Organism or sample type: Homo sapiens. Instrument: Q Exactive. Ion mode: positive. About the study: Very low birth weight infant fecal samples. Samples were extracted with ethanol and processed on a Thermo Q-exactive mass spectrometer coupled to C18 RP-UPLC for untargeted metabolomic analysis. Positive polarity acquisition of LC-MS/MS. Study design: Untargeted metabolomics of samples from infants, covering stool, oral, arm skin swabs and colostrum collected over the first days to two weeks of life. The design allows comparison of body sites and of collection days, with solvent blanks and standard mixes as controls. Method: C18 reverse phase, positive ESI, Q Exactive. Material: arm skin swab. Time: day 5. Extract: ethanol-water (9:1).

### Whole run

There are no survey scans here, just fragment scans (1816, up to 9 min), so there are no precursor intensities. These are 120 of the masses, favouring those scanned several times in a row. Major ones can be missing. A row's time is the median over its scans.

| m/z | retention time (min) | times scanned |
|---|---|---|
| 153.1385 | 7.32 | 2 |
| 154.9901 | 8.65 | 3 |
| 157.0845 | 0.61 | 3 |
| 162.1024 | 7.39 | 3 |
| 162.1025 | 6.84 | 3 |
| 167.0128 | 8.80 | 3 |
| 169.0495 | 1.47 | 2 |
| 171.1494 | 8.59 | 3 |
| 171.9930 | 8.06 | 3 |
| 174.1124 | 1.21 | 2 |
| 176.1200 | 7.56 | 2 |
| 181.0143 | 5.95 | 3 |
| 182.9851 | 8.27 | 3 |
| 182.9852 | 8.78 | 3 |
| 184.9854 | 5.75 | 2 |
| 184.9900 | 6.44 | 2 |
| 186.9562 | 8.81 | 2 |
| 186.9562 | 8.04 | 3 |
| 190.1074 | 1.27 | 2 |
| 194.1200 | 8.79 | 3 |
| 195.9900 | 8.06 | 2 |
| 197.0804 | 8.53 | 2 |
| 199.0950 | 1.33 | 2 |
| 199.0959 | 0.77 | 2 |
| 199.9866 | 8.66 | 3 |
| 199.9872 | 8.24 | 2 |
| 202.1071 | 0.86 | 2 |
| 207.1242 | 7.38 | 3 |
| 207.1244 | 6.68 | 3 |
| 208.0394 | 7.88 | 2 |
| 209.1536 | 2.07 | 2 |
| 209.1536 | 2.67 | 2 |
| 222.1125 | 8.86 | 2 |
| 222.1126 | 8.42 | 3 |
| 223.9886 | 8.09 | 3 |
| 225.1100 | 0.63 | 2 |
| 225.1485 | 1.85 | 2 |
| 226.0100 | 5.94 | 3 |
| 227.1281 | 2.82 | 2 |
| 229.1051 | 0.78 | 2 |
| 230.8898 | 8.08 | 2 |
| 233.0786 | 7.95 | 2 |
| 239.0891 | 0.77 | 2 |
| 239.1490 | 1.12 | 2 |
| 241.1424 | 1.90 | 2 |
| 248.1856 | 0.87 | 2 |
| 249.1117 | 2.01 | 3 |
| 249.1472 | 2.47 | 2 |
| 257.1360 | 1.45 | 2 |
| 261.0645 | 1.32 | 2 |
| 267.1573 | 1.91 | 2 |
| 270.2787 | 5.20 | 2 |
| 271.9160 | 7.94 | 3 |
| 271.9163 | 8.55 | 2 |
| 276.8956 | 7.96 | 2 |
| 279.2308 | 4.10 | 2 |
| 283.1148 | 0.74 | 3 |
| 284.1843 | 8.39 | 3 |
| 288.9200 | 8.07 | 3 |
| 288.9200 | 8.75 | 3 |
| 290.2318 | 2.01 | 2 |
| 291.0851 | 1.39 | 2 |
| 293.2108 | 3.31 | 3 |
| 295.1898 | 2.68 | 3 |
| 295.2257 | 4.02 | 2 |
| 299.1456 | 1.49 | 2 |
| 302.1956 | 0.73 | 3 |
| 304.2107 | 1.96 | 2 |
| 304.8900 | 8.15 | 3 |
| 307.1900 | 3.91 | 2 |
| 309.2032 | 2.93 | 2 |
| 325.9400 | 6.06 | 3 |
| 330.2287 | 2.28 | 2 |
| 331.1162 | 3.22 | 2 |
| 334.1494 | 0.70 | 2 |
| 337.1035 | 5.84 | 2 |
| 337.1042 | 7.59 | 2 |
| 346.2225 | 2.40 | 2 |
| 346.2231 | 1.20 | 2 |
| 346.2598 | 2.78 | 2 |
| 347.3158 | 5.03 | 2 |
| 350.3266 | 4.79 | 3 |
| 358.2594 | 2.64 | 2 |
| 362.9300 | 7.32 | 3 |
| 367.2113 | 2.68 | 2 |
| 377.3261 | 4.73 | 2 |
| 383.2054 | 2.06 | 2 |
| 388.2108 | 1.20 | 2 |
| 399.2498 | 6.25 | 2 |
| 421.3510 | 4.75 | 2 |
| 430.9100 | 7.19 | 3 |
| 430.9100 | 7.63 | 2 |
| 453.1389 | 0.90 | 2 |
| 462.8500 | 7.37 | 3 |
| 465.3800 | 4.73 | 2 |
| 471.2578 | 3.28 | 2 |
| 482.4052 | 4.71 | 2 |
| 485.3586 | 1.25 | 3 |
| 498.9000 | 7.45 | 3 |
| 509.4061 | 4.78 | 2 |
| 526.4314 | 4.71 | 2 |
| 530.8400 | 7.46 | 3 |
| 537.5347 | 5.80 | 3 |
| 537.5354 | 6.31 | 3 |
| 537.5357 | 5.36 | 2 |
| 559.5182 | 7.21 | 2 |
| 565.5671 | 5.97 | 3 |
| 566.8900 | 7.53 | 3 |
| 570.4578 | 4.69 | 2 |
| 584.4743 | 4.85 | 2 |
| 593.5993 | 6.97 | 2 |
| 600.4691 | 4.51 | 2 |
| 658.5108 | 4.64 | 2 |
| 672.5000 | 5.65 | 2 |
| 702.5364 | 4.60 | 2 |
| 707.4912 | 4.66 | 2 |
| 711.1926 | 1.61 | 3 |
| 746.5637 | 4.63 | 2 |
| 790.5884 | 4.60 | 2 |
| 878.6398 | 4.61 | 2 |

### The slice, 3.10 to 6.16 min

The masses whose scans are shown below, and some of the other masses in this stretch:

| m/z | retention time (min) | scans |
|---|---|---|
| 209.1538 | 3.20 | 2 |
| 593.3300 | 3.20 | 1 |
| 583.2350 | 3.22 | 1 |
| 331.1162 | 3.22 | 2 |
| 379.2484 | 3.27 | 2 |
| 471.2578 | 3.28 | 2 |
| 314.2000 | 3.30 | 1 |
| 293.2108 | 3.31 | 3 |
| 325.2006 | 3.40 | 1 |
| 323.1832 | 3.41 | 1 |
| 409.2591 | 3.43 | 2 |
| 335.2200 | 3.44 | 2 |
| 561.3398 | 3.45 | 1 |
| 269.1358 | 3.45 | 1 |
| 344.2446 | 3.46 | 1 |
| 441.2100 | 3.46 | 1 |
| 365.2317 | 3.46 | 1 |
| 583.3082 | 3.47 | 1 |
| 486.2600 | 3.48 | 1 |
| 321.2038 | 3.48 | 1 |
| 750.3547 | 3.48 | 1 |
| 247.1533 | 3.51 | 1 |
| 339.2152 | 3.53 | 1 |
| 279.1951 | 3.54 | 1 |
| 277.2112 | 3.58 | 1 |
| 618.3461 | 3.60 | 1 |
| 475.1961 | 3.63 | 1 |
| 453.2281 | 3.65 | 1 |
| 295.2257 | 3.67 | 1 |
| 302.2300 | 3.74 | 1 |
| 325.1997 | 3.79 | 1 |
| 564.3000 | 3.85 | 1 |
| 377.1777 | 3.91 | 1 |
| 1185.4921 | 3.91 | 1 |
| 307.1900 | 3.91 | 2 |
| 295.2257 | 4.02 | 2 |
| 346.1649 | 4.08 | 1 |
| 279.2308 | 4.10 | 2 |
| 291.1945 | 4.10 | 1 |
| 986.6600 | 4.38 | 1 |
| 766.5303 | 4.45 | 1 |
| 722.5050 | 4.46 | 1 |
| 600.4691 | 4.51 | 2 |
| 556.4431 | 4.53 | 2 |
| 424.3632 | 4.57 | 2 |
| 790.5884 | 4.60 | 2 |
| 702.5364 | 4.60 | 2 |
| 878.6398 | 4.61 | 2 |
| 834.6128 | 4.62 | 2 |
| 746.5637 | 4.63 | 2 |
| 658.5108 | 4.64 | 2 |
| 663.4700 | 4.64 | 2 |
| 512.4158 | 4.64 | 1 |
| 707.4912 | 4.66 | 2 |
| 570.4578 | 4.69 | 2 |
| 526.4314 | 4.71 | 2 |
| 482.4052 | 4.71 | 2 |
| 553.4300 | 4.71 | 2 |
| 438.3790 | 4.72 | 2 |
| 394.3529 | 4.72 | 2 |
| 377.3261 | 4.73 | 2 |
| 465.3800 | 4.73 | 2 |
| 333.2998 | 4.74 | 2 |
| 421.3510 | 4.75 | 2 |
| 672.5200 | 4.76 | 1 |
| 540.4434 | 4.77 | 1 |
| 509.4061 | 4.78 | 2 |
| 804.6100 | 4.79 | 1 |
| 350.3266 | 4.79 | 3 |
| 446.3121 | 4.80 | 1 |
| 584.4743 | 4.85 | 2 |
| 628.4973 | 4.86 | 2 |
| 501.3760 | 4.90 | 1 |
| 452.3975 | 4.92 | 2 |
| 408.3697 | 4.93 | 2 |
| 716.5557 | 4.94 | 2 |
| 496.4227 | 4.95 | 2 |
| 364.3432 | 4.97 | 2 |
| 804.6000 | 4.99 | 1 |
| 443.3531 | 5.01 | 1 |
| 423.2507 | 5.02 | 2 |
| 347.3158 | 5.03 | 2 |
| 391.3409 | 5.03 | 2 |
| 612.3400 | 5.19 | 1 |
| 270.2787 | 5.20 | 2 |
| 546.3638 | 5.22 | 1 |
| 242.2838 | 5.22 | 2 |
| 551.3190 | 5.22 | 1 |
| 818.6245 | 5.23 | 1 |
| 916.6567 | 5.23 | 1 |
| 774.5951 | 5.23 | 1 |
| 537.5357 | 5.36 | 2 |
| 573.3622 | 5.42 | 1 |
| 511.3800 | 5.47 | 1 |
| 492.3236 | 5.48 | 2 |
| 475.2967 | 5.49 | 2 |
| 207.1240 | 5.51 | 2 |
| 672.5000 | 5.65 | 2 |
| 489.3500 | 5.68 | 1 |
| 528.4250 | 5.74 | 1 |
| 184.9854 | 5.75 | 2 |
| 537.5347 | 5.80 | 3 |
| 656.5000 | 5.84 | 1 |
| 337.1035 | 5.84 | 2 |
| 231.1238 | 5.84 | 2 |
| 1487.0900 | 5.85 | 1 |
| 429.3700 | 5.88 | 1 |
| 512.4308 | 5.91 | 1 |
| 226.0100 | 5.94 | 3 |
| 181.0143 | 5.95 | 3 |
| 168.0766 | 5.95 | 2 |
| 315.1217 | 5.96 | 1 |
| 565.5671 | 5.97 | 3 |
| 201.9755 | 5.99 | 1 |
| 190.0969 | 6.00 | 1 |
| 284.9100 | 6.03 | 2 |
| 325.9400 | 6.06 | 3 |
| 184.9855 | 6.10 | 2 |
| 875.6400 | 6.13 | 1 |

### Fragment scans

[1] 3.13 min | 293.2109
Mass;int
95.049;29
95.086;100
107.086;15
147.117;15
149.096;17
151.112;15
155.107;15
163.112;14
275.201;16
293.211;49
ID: The ion is C18H29O3+. Confidence 0.97. Likely class: Fatty Acyls. A better scan would help confirm this.
Annotated peaks: 95.049 C6H7O+ | 95.086 C7H11+ | 107.086 C8H11+ | 147.117 C11H15+ | 149.096 C10H13O+ | 151.112 C10H15O+ | 155.107 C9H15O2+ | 163.112 C11H15O+ | 275.201 C18H27O2+ (H2O lost) | 293.211 precursor

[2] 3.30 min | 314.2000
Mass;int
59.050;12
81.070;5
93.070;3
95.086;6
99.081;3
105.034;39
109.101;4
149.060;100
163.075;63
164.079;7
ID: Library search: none. No confident formula. Low-mass fragments fit 95.086 C7H11+, 81.070 C6H9+, 59.050 C3H7O+.

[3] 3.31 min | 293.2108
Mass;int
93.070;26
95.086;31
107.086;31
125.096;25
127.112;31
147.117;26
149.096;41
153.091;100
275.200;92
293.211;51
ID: The ion is C18H29O3+. Confidence 1.00.
Annotated peaks: 93.070 C7H9+ | 95.086 C7H11+ | 107.086 C8H11+ | 125.096 C8H13O+ | 127.112 C8H15O+ | 147.117 C11H15+ | 149.096 C10H13O+ | 153.091 C9H13O2+ | 275.200 C18H27O2+ (H2O lost) | 293.211 precursor

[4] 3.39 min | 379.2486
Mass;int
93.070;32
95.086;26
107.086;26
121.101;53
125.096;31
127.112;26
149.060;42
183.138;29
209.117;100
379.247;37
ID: The ion is C22H35O5+. Confidence 1.00.
Annotated peaks: 93.070 C7H9+ | 95.086 C7H11+ | 107.086 C8H11+ | 121.101 C9H13+ | 125.096 C8H13O+ | 127.112 C8H15O+ | 149.060 C9H9O2+ | 183.138 C11H19O2+ | 209.117 C12H17O3+ | 379.247 precursor

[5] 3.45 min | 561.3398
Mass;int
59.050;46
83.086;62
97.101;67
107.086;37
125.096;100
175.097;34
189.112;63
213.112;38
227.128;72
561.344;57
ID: Best ion formula, uncertain: C30H50NaO8+. Another ion of the same compound would help confirm this. Confidence 0.86.
Annotated peaks: 59.050 C3H7O+ | 83.086 C6H11+ | 97.101 C7H13+ | 107.086 C8H11+ | 125.096 C8H13O+ | 175.097 C8H15O4+ | 189.112 C9H17O4+ | 213.112 C11H17O4+ | 227.128 C12H19O4+ | 561.344 precursor

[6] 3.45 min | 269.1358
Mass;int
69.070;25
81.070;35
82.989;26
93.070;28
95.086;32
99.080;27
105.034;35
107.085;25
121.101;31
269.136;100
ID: Best ion formula, uncertain: C12H22NaO5+. This spectrum alone may not be enough to confirm it. Confidence 0.61.
Annotated peaks: 69.070 C5H9+ | 81.070 C6H9+ | 93.070 C7H9+ | 95.086 C7H11+ | 99.080 C6H11O+ | 105.034 C7H5O+ | 107.085 C8H11+ | 121.101 C9H13+ | 269.136 precursor

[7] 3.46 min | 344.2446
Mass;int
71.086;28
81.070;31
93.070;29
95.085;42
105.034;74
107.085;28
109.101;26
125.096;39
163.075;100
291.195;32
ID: C18H34NO5+; most likely C18H30O5 as [M+NH4]+. No structure assigned. Confidence 0.77.
Annotated peaks: 71.086 C5H11+ | 81.070 C6H9+ | 93.070 C7H9+ | 95.085 C7H11+ | 105.034 C7H5O+ | 107.085 C8H11+ | 109.101 C8H13+ | 125.096 C8H13O+ | 163.075 C10H11O2+ | 291.195 C18H27O3+ (2 H2O + NH3 lost)

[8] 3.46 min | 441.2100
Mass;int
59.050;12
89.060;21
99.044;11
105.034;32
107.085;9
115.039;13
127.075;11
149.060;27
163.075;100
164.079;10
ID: Best ion formula, uncertain: C22H33O9+. Another ion of the same compound would help confirm this. Confidence 0.63.
Annotated peaks: 59.050 C3H7O+ | 89.060 C4H9O2+ | 99.044 C5H7O2+ | 105.034 C7H5O+ | 107.085 C8H11+ | 115.039 C5H7O3+ | 127.075 C7H11O2+ | 149.060 C9H9O2+ | 163.075 C10H11O2+

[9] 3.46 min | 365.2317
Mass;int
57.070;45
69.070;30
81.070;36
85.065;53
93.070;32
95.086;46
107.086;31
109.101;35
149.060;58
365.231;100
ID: The ion is C21H33O5+. Confidence 0.99.
Annotated peaks: 57.070 C4H9+ | 69.070 C5H9+ | 81.070 C6H9+ | 85.065 C5H9O+ | 93.070 C7H9+ | 95.086 C7H11+ | 107.086 C8H11+ | 109.101 C8H13+ | 149.060 C9H9O2+ | 365.231 precursor

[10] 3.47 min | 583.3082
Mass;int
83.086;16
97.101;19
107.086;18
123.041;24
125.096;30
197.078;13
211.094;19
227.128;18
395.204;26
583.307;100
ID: Best ion formula, uncertain: C28H48NaO11+. Confidence 0.57.
Annotated peaks: 83.086 C6H11+ | 97.101 C7H13+ | 107.086 C8H11+ | 123.041 C5H8NaO2+ | 125.096 C8H13O+ | 197.078 C8H14NaO4+ | 211.094 C9H16NaO4+ | 227.128 C12H19O4+ | 583.307 precursor

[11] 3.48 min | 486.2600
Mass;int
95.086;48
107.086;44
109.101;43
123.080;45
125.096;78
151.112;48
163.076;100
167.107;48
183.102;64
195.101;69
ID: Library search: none. Formula candidates: C24H41NO7P+ 0.28. Low-mass fragments fit 109.101 C8H13+, 107.086 C8H11+, 95.086 C7H11+.

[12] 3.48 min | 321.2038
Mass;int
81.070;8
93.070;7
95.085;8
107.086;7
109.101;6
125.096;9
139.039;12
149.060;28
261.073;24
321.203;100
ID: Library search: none. No confident formula. Low-mass fragments fit 125.096 C8H13O+, 109.101 C8H13+, 107.086 C8H11+, 95.085 C7H11+, 93.070 C7H9+, 81.070 C6H9+.

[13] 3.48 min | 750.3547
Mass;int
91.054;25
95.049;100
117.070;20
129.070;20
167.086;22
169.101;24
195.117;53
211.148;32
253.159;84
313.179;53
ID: C34H56NO17+; most likely C34H52O17 as [M+NH4]+. No structure assigned. Confidence 0.75.
Annotated peaks: 91.054 C7H7+ | 95.049 C6H7O+ | 117.070 C9H9+ | 129.070 C10H9+ | 167.086 C13H11+ | 169.101 C13H13+ | 195.117 C15H15+ | 211.148 C16H19+ | 253.159 C18H21O+ | 313.179 C20H25O3+

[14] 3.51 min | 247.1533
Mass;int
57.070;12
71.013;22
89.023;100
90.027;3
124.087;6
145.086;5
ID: Tentatively dibutyl (s)-malate, CCCCOC(=O)CC(O)C(=O)OCCCC (C12H22O5, [M+H]+). Confidence 0.67. Likely class: Hydroxy acids and derivatives.
Ranked candidates for C12H22O5 [M+H]+: dibutyl (s)-malate, CCCCOC(=O)CC(O)C(=O)OCCCC 0.67 | something else 0.33
Annotated peaks: 57.070 C4H9+ | 71.013 C3H3O2+ | 89.023 C3H5O3+ | 145.086 C7H13O3+

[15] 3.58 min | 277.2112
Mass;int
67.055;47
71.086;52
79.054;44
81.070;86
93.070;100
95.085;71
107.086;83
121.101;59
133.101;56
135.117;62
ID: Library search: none. Formula candidates: C13H29N2O4+ 0.12. Low-mass fragments fit 71.086 C5H11+, 67.055 C5H7+.

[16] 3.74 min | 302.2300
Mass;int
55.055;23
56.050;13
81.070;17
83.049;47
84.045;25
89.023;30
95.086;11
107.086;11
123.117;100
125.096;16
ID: Best ion formula, uncertain: C16H32NO4+. Confidence 0.77.
Annotated peaks: 55.055 C4H7+ | 81.070 C6H9+ | 83.049 C5H7O+ | 89.023 C3H5O3+ | 95.086 C7H11+ | 107.086 C8H11+ | 123.117 C9H15+ | 125.096 C8H13O+

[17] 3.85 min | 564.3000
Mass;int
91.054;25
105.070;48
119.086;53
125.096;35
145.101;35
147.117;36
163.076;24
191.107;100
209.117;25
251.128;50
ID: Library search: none. Formula candidates: C26H46NO12+ 0.36. Low-mass fragments fit 147.117 C11H15+, 145.101 C11H13+, 119.086 C9H11+, 105.070 C8H9+, 91.054 C7H7+.

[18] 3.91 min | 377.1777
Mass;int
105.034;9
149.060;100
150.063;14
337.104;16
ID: Best ion formula, uncertain: C20H26NO6+. What was isolated is the M+1 isotope of that ion. Confidence 0.64.

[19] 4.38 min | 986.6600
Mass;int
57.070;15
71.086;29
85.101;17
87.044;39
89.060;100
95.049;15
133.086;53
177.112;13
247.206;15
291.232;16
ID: Tentatively CCCCCCCCCc1ccc(OCCOCCOCCOCCOCCOCCOCCOCCOCCOCCOCCOCCOCCOCCOCCOCCOCCO)cc1 or a related isomer (C49H92O18, [M+NH4]+). Confidence 0.52.
Ranked candidates for C49H92O18 [M+NH4]+: CCCCCCCCCc1ccc(OCCOCCOCCOCCOCCOCCOCCOCCOCCOCCOCCOCCOCCOCCOCCOCCOCCO)cc1 0.37 | CCCCCCC(C)(C)c1ccc(OCCOCCOCCOCCOCCOCCOCCOCCOCCOCCOCCOCCOCCOCCOCCOCCOCCO)cc1 0.08 | CCCCCC(C)(CC)c1ccc(OCCOCCOCCOCCOCCOCCOCCOCCOCCOCCOCCOCCOCCOCCOCCOCCOCCO)cc1 0.07 | something else 0.48
Annotated peaks: 57.070 C4H9+ | 71.086 C5H11+ | 85.101 C6H13+ | 87.044 C4H7O2+ | 89.060 C4H9O2+ | 95.049 C6H7O+ | 133.086 C6H13O3+ | 177.112 C8H17O4+ | 247.206 C17H27O+ | 291.232 C19H31O2+

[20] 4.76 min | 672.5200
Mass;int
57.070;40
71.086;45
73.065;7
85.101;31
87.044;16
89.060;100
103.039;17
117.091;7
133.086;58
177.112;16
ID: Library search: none. No confident formula. Low-mass fragments fit 103.039 C4H7O3+, 89.060 C4H9O2+, 87.044 C4H7O2+, 85.101 C6H13+, 73.065 C4H9O+, 71.086 C5H11+, 57.070 C4H9+.

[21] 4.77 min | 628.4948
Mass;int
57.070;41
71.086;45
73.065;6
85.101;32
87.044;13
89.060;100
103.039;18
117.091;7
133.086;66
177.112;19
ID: Best ion formula, uncertain: C32H70NO10+. A better scan would help confirm this. Confidence 0.73.
Annotated peaks: 57.070 C4H9+ | 71.086 C5H11+ | 73.065 C4H9O+ | 85.101 C6H13+ | 87.044 C4H7O2+ | 89.060 C4H9O2+ | 103.039 C4H7O3+ | 117.091 C6H13O2+ | 133.086 C6H13O3+ | 177.112 C8H17O4+

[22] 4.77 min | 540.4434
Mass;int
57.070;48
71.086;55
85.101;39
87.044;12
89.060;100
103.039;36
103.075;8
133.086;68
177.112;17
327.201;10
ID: Best ion formula, uncertain: C28H62NO8+. A better scan would help confirm this. Confidence 0.63.
Ranked candidates for C28H58O8 [M+NH4]+: CCCCCCCCCCCCCCOCCOCCOCCOCCOCCOCCOCCO 0.24 | something else 0.76
Annotated peaks: 57.070 C4H9+ | 71.086 C5H11+ | 85.101 C6H13+ | 87.044 C4H7O2+ | 103.039 C4H7O3+ | 103.075 C5H11O2+ | 327.201 C14H31O8+

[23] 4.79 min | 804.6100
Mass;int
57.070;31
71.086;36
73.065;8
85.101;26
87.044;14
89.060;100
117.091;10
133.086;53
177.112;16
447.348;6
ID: Tentatively CCCCCCCCCCCCCCOCCOCCOCCOCCOCCOCCOCCOCCOCCOCCOCCOCCOCCO or a related isomer (C40H82O14, [M+NH4]+). Confidence 0.52.
Annotated peaks: 57.070 C4H9+ | 71.086 C5H11+ | 73.065 C4H9O+ | 85.101 C6H13+ | 87.044 C4H7O2+ | 89.060 C4H9O2+ | 117.091 C6H13O2+ | 133.086 C6H13O3+ | 177.112 C8H17O4+

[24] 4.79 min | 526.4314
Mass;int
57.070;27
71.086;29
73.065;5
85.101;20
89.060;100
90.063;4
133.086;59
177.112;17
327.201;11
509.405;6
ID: Tentatively CCCCCCCCCCCCCOCCOCCOCCOCCOCCOCCOCCO or a related isomer (C27H56O8, [M+NH4]+). Confidence 0.69.
Annotated peaks: 57.070 C4H9+ | 71.086 C5H11+ | 73.065 C4H9O+ | 85.101 C6H13+ | 327.201 C14H31O8+ | 509.405 C27H57O8+ (NH3 lost)

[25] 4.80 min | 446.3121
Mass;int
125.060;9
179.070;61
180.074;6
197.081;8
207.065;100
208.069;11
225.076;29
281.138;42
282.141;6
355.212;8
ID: C23H44NO7+; most likely C23H40O7 as [M+NH4]+. No structure assigned. Confidence 0.82.
Annotated peaks: 125.060 C7H9O2+ | 179.070 C10H11O3+ | 197.081 C10H13O4+ | 207.065 C11H11O4+ | 225.076 C11H13O5+

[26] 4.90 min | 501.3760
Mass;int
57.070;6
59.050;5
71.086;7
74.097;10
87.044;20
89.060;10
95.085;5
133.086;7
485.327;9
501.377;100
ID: Tentatively 3,6,9,12,15,18-Hexaoxadotriacontan-1-ol, CCCCCCCCCCCCCCOCCOCCOCCOCCOCCOCCO or a related isomer (C26H54O7, [M+Na]+). Another ion of the same compound would help confirm this. Confidence 0.57.
Annotated peaks: 57.070 C4H9+ | 59.050 C3H7O+ | 71.086 C5H11+ | 87.044 C4H7O2+ | 95.085 C7H11+ | 501.377 precursor

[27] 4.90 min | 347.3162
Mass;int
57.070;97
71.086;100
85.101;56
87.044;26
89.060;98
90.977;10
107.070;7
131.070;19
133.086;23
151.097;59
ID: Tentatively 2-[2-(2-tetradecoxyethoxy)ethoxy]ethanol, CCCCCCCCCCCCCCOCCOCCOCCO or a related isomer (C20H42O4, [M+H]+). Confidence 0.70.
Annotated peaks: 57.070 C4H9+ | 71.086 C5H11+ | 85.101 C6H13+ | 87.044 C4H7O2+ | 107.070 C4H11O3+ | 131.070 C6H11O3+ | 151.097 C6H15O4+

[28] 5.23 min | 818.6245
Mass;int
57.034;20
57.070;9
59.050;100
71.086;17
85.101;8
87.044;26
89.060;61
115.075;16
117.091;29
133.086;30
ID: C41H88NO14+; most likely C41H84O14 as [M+NH4]+. No structure assigned. A better scan would help confirm this. Confidence 0.72.
Ranked candidates for C41H84O14 [M+NH4]+: CCCCCCCCCCCCOCC(C)OCC(C)OCC(C)OCCOCCOCCOCCOCCOCCOCCOCCOCCOCCO (in silico) 0.13 | CCCCCCCCCCCCCCCOCCOCCOCCOCCOCCOCCOCCOCCOCCOCCOCCOCCOCCO 0.04 | something else 0.83
Annotated peaks: 57.034 C3H5O+ | 57.070 C4H9+ | 59.050 C3H7O+ | 71.086 C5H11+ | 85.101 C6H13+ | 87.044 C4H7O2+ | 89.060 C4H9O2+ | 115.075 C6H11O2+ | 117.091 C6H13O2+ | 133.086 C6H13O3+

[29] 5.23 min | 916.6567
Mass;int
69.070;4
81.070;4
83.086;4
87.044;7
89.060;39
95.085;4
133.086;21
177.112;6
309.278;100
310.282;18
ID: [M+NH4]+ of C46H90O16; probably CCCCCCCCC=CCCCCCCCC(=O)OCCOCCOCCOCCOCCOCCOCCOCCOCCOCCOCCOCCOCCOCCO or a near isomer. Confidence 0.74.
Annotated peaks: 81.070 C6H9+ | 87.044 C4H7O2+ | 89.060 C4H9O2+ | 95.085 C7H11+ | 133.086 C6H13O3+ | 177.112 C8H17O4+ | 309.278 C20H37O2+

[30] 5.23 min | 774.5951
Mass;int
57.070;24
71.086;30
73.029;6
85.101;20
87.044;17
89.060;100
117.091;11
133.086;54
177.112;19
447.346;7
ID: Tentatively CCCCCCCCCCCCCCCOCCOCCOCCOCCOCCOCCOCCOCCOCCOCCOCCOCCO or a related isomer (C39H80O13, [M+NH4]+). Confidence 0.56. Likely class: Organooxygen compounds.
Annotated peaks: 57.070 C4H9+ | 71.086 C5H11+ | 73.029 C3H5O2+ | 85.101 C6H13+ | 87.044 C4H7O2+ | 89.060 C4H9O2+ | 117.091 C6H13O2+ | 133.086 C6H13O3+ | 177.112 C8H17O4+

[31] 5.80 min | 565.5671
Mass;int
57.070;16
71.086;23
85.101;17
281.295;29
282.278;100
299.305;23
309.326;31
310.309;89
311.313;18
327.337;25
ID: [M+H]+ of C36H72N2O2; probably N-[2-(hexadecanoylamino)ethyl]octadecanamide, CCCCCCCCCCCCCCCCCC(=O)NCCNC(=O)CCCCCCCCCCCCCCC or a near isomer. Confidence 0.72.
Annotated peaks: 57.070 C4H9+ | 71.086 C5H11+ | 85.101 C6H13+ | 281.295 C18H37N2+ | 282.278 C18H36NO+ | 299.305 C18H39N2O+ | 309.326 C20H41N2+ | 310.309 C20H40NO+ | 327.337 C20H43N2O+

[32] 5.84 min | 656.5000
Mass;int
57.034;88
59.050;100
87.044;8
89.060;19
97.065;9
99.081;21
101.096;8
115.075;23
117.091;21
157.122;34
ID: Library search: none. Formula candidates: C37H71NO6P+ 0.36. Low-mass fragments fit 89.060 C4H9O2+, 87.044 C4H7O2+, 59.050 C3H7O+, 57.034 C3H5O+.

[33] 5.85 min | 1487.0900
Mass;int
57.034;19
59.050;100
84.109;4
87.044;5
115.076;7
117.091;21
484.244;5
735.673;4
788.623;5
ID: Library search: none. No confident formula. Low-mass fragments fit 87.044 C4H7O2+, 59.050 C3H7O+, 57.034 C3H5O+.

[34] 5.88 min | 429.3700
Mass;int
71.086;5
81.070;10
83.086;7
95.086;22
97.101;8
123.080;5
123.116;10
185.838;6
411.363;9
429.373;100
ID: Best ion formula, uncertain: C29H49O2+. A better scan would help confirm this. Confidence 0.75.
Ranked candidates for C29H48O2 [M+H]+: 29-Norcycloart-23-ene-3,25-diol, CC(CC=CC(C)(C)O)C1CCC2(C)C3CCC4C(C)C(O)CCC45CC35CCC12C 0.22 | CCC(CCC(C)C1CCC2C3C(=O)C=C4CC(O)CCC4(C)C3CCC12C)C(C)C 0.11 | CC(C)CCCC(C)C1CCC2(C)C3C(=O)CC4C(C)C(O)CCC45CC35CCC12C 0.09 | CC(C)CC(=O)CC(C)C1CCC2C3CC=C4C(C)(C)C(O)CCC4(C)C3CCC12C 0.06 | Stigmastane-3,6-dione, CCC(CCC(C)C1CCC2C3CC(=O)C4CC(=O)CCC4(C)C3CCC12C)C(C)C 0.04 | something else 0.48
Annotated peaks: 71.086 C5H11+ | 81.070 C6H9+ | 83.086 C6H11+ | 95.086 C7H11+ | 97.101 C7H13+ | 123.080 C8H11O+ | 123.116 C9H15+ | 411.363 C29H47O+ (H2O lost) | 429.373 precursor

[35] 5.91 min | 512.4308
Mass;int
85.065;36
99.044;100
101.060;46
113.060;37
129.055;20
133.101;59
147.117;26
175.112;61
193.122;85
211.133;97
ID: C30H58NO5+; most likely C30H54O5 as [M+NH4]+. No structure assigned. Confidence 0.77.
Annotated peaks: 85.065 C5H9O+ | 99.044 C5H7O2+ | 101.060 C5H9O2+ | 113.060 C6H9O2+ | 129.055 C6H9O3+ | 133.101 C10H13+ | 147.117 C11H15+ | 175.112 C12H15O+ | 193.122 C12H17O2+ | 211.133 C12H19O3+

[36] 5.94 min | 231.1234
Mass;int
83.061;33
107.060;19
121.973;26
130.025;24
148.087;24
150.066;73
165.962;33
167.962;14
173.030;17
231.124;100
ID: The ion is C12H15N4O+. A better scan would help confirm this.

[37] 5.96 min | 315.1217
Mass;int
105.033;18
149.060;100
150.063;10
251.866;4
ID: [M+H]+ of C18H18O5, probably Diethylene glycol dibenzoate, O=C(OCCOCCOC(=O)c1ccccc1)c1ccccc1. Confidence 0.84.
Ranked candidates for C18H18O5 [M+H]+: Diethylene glycol dibenzoate, O=C(OCCOCCOC(=O)c1ccccc1)c1ccccc1 0.84 | something else 0.16
Annotated peaks: 105.033 C7H5O+ benzoyl | 149.060 C9H9O2+

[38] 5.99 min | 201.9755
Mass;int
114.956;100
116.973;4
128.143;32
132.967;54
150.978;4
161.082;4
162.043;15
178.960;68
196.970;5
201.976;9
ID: Likely inorganic or metal-containing ion. Confidence 0.80.

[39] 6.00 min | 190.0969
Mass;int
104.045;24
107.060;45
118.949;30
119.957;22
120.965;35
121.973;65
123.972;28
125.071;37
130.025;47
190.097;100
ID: C10H12N3O+; most likely C10H11N3O as [M+H]+. No structure assigned. Much of the strong signal is not assigned to this ion.

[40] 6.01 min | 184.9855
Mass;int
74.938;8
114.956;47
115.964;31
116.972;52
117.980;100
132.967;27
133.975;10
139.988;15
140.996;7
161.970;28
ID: Likely inorganic or metal-containing ion. Confidence 0.80.

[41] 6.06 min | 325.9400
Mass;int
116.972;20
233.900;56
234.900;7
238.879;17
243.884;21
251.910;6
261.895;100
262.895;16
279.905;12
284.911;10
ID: Likely inorganic or metal-containing ion. Confidence 0.80.

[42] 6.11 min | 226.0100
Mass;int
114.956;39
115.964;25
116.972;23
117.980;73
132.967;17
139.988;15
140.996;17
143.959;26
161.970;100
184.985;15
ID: Likely inorganic or metal-containing ion. Confidence 0.80.

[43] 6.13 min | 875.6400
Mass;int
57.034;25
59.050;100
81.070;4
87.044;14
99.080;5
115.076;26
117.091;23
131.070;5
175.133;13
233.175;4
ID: Best ion formula, uncertain: C50H92KO9+. Another ion of the same compound would help confirm this. Confidence 0.53.
Annotated peaks: 57.034 C3H5O+ | 59.050 C3H7O+ | 87.044 C4H7O2+ | 99.080 C6H11O+ | 115.076 C6H11O2+ | 117.091 C6H13O2+ | 131.070 C6H11O3+ | 175.133 C9H19O3+

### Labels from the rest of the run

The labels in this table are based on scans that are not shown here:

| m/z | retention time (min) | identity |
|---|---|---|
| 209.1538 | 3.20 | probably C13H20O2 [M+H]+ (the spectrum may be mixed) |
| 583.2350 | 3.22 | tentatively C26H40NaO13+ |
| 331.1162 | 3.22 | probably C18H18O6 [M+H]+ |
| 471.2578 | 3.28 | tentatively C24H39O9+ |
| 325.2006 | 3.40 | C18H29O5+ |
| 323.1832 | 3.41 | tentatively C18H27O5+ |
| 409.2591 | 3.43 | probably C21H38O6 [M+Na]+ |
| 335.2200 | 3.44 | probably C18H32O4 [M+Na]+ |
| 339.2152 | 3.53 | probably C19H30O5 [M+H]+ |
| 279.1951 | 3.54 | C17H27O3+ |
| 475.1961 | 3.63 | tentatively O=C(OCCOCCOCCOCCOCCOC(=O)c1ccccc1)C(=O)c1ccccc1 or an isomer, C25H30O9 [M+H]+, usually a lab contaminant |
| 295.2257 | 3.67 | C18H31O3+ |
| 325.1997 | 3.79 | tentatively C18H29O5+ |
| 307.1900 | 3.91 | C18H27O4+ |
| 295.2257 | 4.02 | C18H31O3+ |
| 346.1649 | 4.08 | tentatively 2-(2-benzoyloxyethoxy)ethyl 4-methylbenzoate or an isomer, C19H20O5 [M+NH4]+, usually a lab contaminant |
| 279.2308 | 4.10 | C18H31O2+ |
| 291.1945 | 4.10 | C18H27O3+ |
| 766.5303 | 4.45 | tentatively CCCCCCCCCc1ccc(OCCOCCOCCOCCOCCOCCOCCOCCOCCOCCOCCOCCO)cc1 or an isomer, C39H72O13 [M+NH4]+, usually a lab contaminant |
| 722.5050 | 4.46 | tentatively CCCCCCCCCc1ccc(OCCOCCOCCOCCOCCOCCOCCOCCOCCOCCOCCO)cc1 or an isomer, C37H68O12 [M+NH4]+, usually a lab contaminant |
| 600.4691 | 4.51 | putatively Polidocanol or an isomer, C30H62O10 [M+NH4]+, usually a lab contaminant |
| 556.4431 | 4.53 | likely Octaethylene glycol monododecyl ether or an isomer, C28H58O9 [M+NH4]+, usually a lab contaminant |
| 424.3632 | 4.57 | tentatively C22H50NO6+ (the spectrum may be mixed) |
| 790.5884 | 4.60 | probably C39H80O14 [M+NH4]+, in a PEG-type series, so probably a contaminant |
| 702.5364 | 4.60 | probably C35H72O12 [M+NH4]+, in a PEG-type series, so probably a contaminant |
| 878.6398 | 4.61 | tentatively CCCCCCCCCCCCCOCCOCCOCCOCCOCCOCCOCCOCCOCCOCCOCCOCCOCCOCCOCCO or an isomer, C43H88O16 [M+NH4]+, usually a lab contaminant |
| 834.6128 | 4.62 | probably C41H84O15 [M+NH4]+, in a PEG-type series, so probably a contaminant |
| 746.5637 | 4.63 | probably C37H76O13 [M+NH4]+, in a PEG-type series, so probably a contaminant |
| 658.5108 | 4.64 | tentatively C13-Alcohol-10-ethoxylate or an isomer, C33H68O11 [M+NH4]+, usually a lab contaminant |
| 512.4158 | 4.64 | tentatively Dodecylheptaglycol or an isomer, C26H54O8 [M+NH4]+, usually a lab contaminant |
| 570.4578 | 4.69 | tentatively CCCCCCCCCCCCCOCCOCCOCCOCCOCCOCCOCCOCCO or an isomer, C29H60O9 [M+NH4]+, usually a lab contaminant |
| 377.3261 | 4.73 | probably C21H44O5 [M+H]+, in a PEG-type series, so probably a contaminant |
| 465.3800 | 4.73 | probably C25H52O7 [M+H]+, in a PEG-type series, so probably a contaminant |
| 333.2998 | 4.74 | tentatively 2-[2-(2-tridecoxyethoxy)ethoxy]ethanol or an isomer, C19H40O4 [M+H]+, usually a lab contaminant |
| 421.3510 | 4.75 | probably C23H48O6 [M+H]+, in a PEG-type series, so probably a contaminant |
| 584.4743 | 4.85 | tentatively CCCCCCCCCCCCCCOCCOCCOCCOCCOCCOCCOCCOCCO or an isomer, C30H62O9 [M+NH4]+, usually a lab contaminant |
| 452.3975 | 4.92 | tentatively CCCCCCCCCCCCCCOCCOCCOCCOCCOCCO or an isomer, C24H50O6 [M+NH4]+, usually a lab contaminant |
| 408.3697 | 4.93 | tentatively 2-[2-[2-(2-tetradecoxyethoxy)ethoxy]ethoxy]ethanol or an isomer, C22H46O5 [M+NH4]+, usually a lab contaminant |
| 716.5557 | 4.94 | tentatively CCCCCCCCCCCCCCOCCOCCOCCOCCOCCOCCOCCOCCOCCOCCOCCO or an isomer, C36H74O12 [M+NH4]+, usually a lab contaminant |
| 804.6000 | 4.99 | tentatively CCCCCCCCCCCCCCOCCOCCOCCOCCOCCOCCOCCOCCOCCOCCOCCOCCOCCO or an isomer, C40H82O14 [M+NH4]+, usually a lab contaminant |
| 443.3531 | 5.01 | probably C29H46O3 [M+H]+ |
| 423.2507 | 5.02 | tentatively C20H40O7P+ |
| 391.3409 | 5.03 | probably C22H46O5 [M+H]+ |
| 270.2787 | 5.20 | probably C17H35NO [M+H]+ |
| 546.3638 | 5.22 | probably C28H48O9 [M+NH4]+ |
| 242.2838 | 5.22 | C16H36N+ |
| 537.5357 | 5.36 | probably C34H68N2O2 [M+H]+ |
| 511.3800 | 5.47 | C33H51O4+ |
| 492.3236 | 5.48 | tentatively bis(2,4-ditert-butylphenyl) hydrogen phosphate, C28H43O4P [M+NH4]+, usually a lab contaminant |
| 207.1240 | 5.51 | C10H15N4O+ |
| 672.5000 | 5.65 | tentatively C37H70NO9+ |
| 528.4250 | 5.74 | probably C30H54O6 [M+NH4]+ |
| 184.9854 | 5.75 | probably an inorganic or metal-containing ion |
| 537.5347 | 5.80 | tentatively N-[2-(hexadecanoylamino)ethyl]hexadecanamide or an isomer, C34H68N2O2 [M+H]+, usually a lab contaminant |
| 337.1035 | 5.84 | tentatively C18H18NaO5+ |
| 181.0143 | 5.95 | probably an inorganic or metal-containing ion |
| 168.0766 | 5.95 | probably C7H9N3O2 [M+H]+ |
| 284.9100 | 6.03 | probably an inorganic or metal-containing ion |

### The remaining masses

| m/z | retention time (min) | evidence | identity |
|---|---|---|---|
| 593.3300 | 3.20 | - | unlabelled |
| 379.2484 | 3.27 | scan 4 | C22H35O5+ |
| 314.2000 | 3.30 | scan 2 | unlabelled |
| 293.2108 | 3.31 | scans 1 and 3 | probably C18H29O3+ |
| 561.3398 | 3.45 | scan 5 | tentatively C30H50NaO8+ |
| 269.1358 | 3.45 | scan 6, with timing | probably [M+Na]+ of the molecule that gives 247.1533 (tentatively dibutyl (s)-malate), usually a lab contaminant |
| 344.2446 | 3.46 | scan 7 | probably C18H30O5 [M+NH4]+ |
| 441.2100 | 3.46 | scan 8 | tentatively C22H33O9+ |
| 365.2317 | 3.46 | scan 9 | C21H33O5+ |
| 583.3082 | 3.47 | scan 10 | tentatively C28H48NaO11+ |
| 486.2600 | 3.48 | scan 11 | unlabelled |
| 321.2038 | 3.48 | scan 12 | unlabelled |
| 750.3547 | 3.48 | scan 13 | probably C34H52O17 [M+NH4]+ |
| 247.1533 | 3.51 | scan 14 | tentatively dibutyl (s)-malate, C12H22O5 [M+H]+, usually a lab contaminant |
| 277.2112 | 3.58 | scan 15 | unlabelled |
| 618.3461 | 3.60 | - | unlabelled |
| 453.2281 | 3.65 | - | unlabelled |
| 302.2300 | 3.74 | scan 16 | tentatively C16H32NO4+ |
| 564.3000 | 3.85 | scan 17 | unlabelled |
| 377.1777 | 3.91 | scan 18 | perhaps an isotope peak of C20H26NO6+ |
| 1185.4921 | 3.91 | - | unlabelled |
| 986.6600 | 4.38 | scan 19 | tentatively CCCCCCCCCc1ccc(OCCOCCOCCOCCOCCOCCOCCOCCOCCOCCOCCOCCOCCOCCOCCOCCOCCO)cc1 or an isomer, C49H92O18 [M+NH4]+, usually a lab contaminant |
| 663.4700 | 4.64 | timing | probably [M+Na]+ of the molecule that gives 658.5108 (tentatively C13-Alcohol-10-ethoxylate or an isomer), usually a lab contaminant |
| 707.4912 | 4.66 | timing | probably [M+Na]+ of the molecule that gives 702.5364 (C35H72O12), in a PEG-type series, so probably a contaminant |
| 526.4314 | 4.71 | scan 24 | tentatively CCCCCCCCCCCCCOCCOCCOCCOCCOCCOCCOCCO or an isomer, C27H56O8 [M+NH4]+, usually a lab contaminant |
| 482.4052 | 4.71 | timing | probably [M+NH4]+ of the molecule that gives 465.3800 (C25H52O7), in a PEG-type series, so probably a contaminant |
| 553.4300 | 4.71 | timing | probably [M+H]+ of the molecule that gives 570.4578 (tentatively CCCCCCCCCCCCCOCCOCCOCCOCCOCCOCCOCCOCCO or an isomer), usually a lab contaminant |
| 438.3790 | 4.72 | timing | probably [M+NH4]+ of the molecule that gives 421.3510 (C23H48O6), in a PEG-type series, so probably a contaminant |
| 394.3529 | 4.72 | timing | probably [M+NH4]+ of the molecule that gives 377.3261 (C21H44O5), in a PEG-type series, so probably a contaminant |
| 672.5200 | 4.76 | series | probably a PEG-type polymer or detergent, one of a series with steps of C2H4O |
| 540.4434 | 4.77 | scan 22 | tentatively C28H62NO8+ |
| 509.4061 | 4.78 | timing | probably [M+H]+ of the molecule that gives 526.4314 (tentatively CCCCCCCCCCCCCOCCOCCOCCOCCOCCOCCOCCO or an isomer), usually a lab contaminant |
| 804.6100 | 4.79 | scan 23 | tentatively CCCCCCCCCCCCCCOCCOCCOCCOCCOCCOCCOCCOCCOCCOCCOCCOCCOCCO or an isomer, C40H82O14 [M+NH4]+, usually a lab contaminant |
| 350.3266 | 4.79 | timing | probably [M+NH4]+ of the molecule that gives 333.2998 (tentatively 2-[2-(2-tridecoxyethoxy)ethoxy]ethanol or an isomer), usually a lab contaminant |
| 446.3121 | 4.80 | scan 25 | probably C23H40O7 [M+NH4]+ |
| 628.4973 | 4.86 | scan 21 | tentatively C32H70NO10+, in a PEG-type series, so probably a contaminant |
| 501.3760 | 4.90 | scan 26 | tentatively 3,6,9,12,15,18-Hexaoxadotriacontan-1-ol or an isomer, C26H54O7 [M+Na]+, usually a lab contaminant |
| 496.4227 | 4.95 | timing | probably [M+NH4]+ of the molecule that gives 501.3760 (tentatively 3,6,9,12,15,18-Hexaoxadotriacontan-1-ol or an isomer), usually a lab contaminant |
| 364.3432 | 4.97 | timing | probably [M+NH4]+ of the molecule that gives 347.3158 (tentatively 2-[2-(2-tetradecoxyethoxy)ethoxy]ethanol or an isomer), usually a lab contaminant |
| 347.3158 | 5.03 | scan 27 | tentatively 2-[2-(2-tetradecoxyethoxy)ethoxy]ethanol or an isomer, C20H42O4 [M+H]+, usually a lab contaminant |
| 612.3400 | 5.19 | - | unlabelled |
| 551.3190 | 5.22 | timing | probably [M+Na]+ of the molecule that gives 546.3638 (C28H48O9) |
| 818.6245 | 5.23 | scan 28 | probably C41H84O14 [M+NH4]+ |
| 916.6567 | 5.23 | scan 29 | likely CCCCCCCCC=CCCCCCCCC(=O)OCCOCCOCCOCCOCCOCCOCCOCCOCCOCCOCCOCCOCCOCCO or an isomer, C46H90O16 [M+NH4]+, usually a lab contaminant |
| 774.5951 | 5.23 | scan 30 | tentatively CCCCCCCCCCCCCCCOCCOCCOCCOCCOCCOCCOCCOCCOCCOCCOCCOCCO or an isomer, C39H80O13 [M+NH4]+, usually a lab contaminant |
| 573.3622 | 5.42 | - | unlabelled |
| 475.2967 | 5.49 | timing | probably [M+H]+ of the molecule that gives 492.3236 (C28H43O4P), usually a lab contaminant |
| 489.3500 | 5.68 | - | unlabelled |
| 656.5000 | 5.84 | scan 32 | unlabelled |
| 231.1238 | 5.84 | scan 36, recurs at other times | probably C12H15N4O+ (perhaps background, or a peak's tail) |
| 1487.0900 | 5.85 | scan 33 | unlabelled |
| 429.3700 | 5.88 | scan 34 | tentatively C29H49O2+ |
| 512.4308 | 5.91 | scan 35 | probably C30H54O5 [M+NH4]+ |
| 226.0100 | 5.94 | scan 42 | probably an inorganic or metal-containing ion |
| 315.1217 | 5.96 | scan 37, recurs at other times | likely Diethylene glycol dibenzoate, C18H18O5 [M+H]+, usually a lab contaminant (perhaps background, or a peak's tail) |
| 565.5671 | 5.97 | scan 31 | likely N-[2-(hexadecanoylamino)ethyl]octadecanamide or an isomer, C36H72N2O2 [M+H]+, usually a lab contaminant |
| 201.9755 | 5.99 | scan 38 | probably an inorganic or metal-containing ion |
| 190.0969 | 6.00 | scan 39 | probably C10H11N3O [M+H]+ (the spectrum may be mixed) |
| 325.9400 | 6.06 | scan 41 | probably an inorganic or metal-containing ion |
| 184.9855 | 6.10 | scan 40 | probably an inorganic or metal-containing ion |
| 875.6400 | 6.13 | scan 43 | tentatively C50H92KO9+ |

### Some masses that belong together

- At 3.51 min, 2 masses probably come from one molecule, tentatively dibutyl (s)-malate (C12H22O5), usually a lab contaminant: 247.1533 [M+H]+ and 269.1358 [M+Na]+.
- At 4.60 min, 2 masses probably come from one molecule, C35H72O12, in a PEG-type series, so probably a contaminant: 702.5364 [M+NH4]+ and 707.4912 [M+Na]+.
- At 4.64 min, 2 masses probably come from one molecule, tentatively C13-Alcohol-10-ethoxylate or an isomer (C33H68O11), usually a lab contaminant: 658.5108 [M+NH4]+ and 663.4700 [M+Na]+.
- At 4.69 min, 2 masses probably come from one molecule, tentatively CCCCCCCCCCCCCOCCOCCOCCOCCOCCOCCOCCOCCO or an isomer (C29H60O9), usually a lab contaminant: 570.4578 [M+NH4]+ and 553.4300 [M+H]+.
- At 4.71 min, 2 masses probably come from one molecule, tentatively CCCCCCCCCCCCCOCCOCCOCCOCCOCCOCCOCCO or an isomer (C27H56O8), usually a lab contaminant: 526.4314 [M+NH4]+ and 509.4061 [M+H]+.
- At 4.73 min, 2 masses probably come from one molecule, C21H44O5, in a PEG-type series, so probably a contaminant: 377.3261 [M+H]+ and 394.3529 [M+NH4]+.
- At 4.73 min, 2 masses probably come from one molecule, C25H52O7, in a PEG-type series, so probably a contaminant: 465.3800 [M+H]+ and 482.4052 [M+NH4]+.
- At 4.74 min, 2 masses probably come from one molecule, tentatively 2-[2-(2-tridecoxyethoxy)ethoxy]ethanol or an isomer (C19H40O4), usually a lab contaminant: 333.2998 [M+H]+ and 350.3266 [M+NH4]+.
- At 4.75 min, 2 masses probably come from one molecule, C23H48O6, in a PEG-type series, so probably a contaminant: 421.3510 [M+H]+ and 438.3790 [M+NH4]+.
- At 4.90 min, 2 masses probably come from one molecule, tentatively 3,6,9,12,15,18-Hexaoxadotriacontan-1-ol or an isomer (C26H54O7), usually a lab contaminant: 501.3760 [M+Na]+ and 496.4227 [M+NH4]+.
- At 5.03 min, 2 masses probably come from one molecule, tentatively 2-[2-(2-tetradecoxyethoxy)ethoxy]ethanol or an isomer (C20H42O4), usually a lab contaminant: 347.3158 [M+H]+ and 364.3432 [M+NH4]+.
- At 5.22 min, 2 masses probably come from one molecule, C28H48O9: 546.3638 [M+NH4]+ and 551.3190 [M+Na]+.
- At 5.48 min, 2 masses probably come from one molecule, tentatively bis(2,4-ditert-butylphenyl) hydrogen phosphate (C28H43O4P), usually a lab contaminant: 492.3236 [M+NH4]+ and 475.2967 [M+H]+.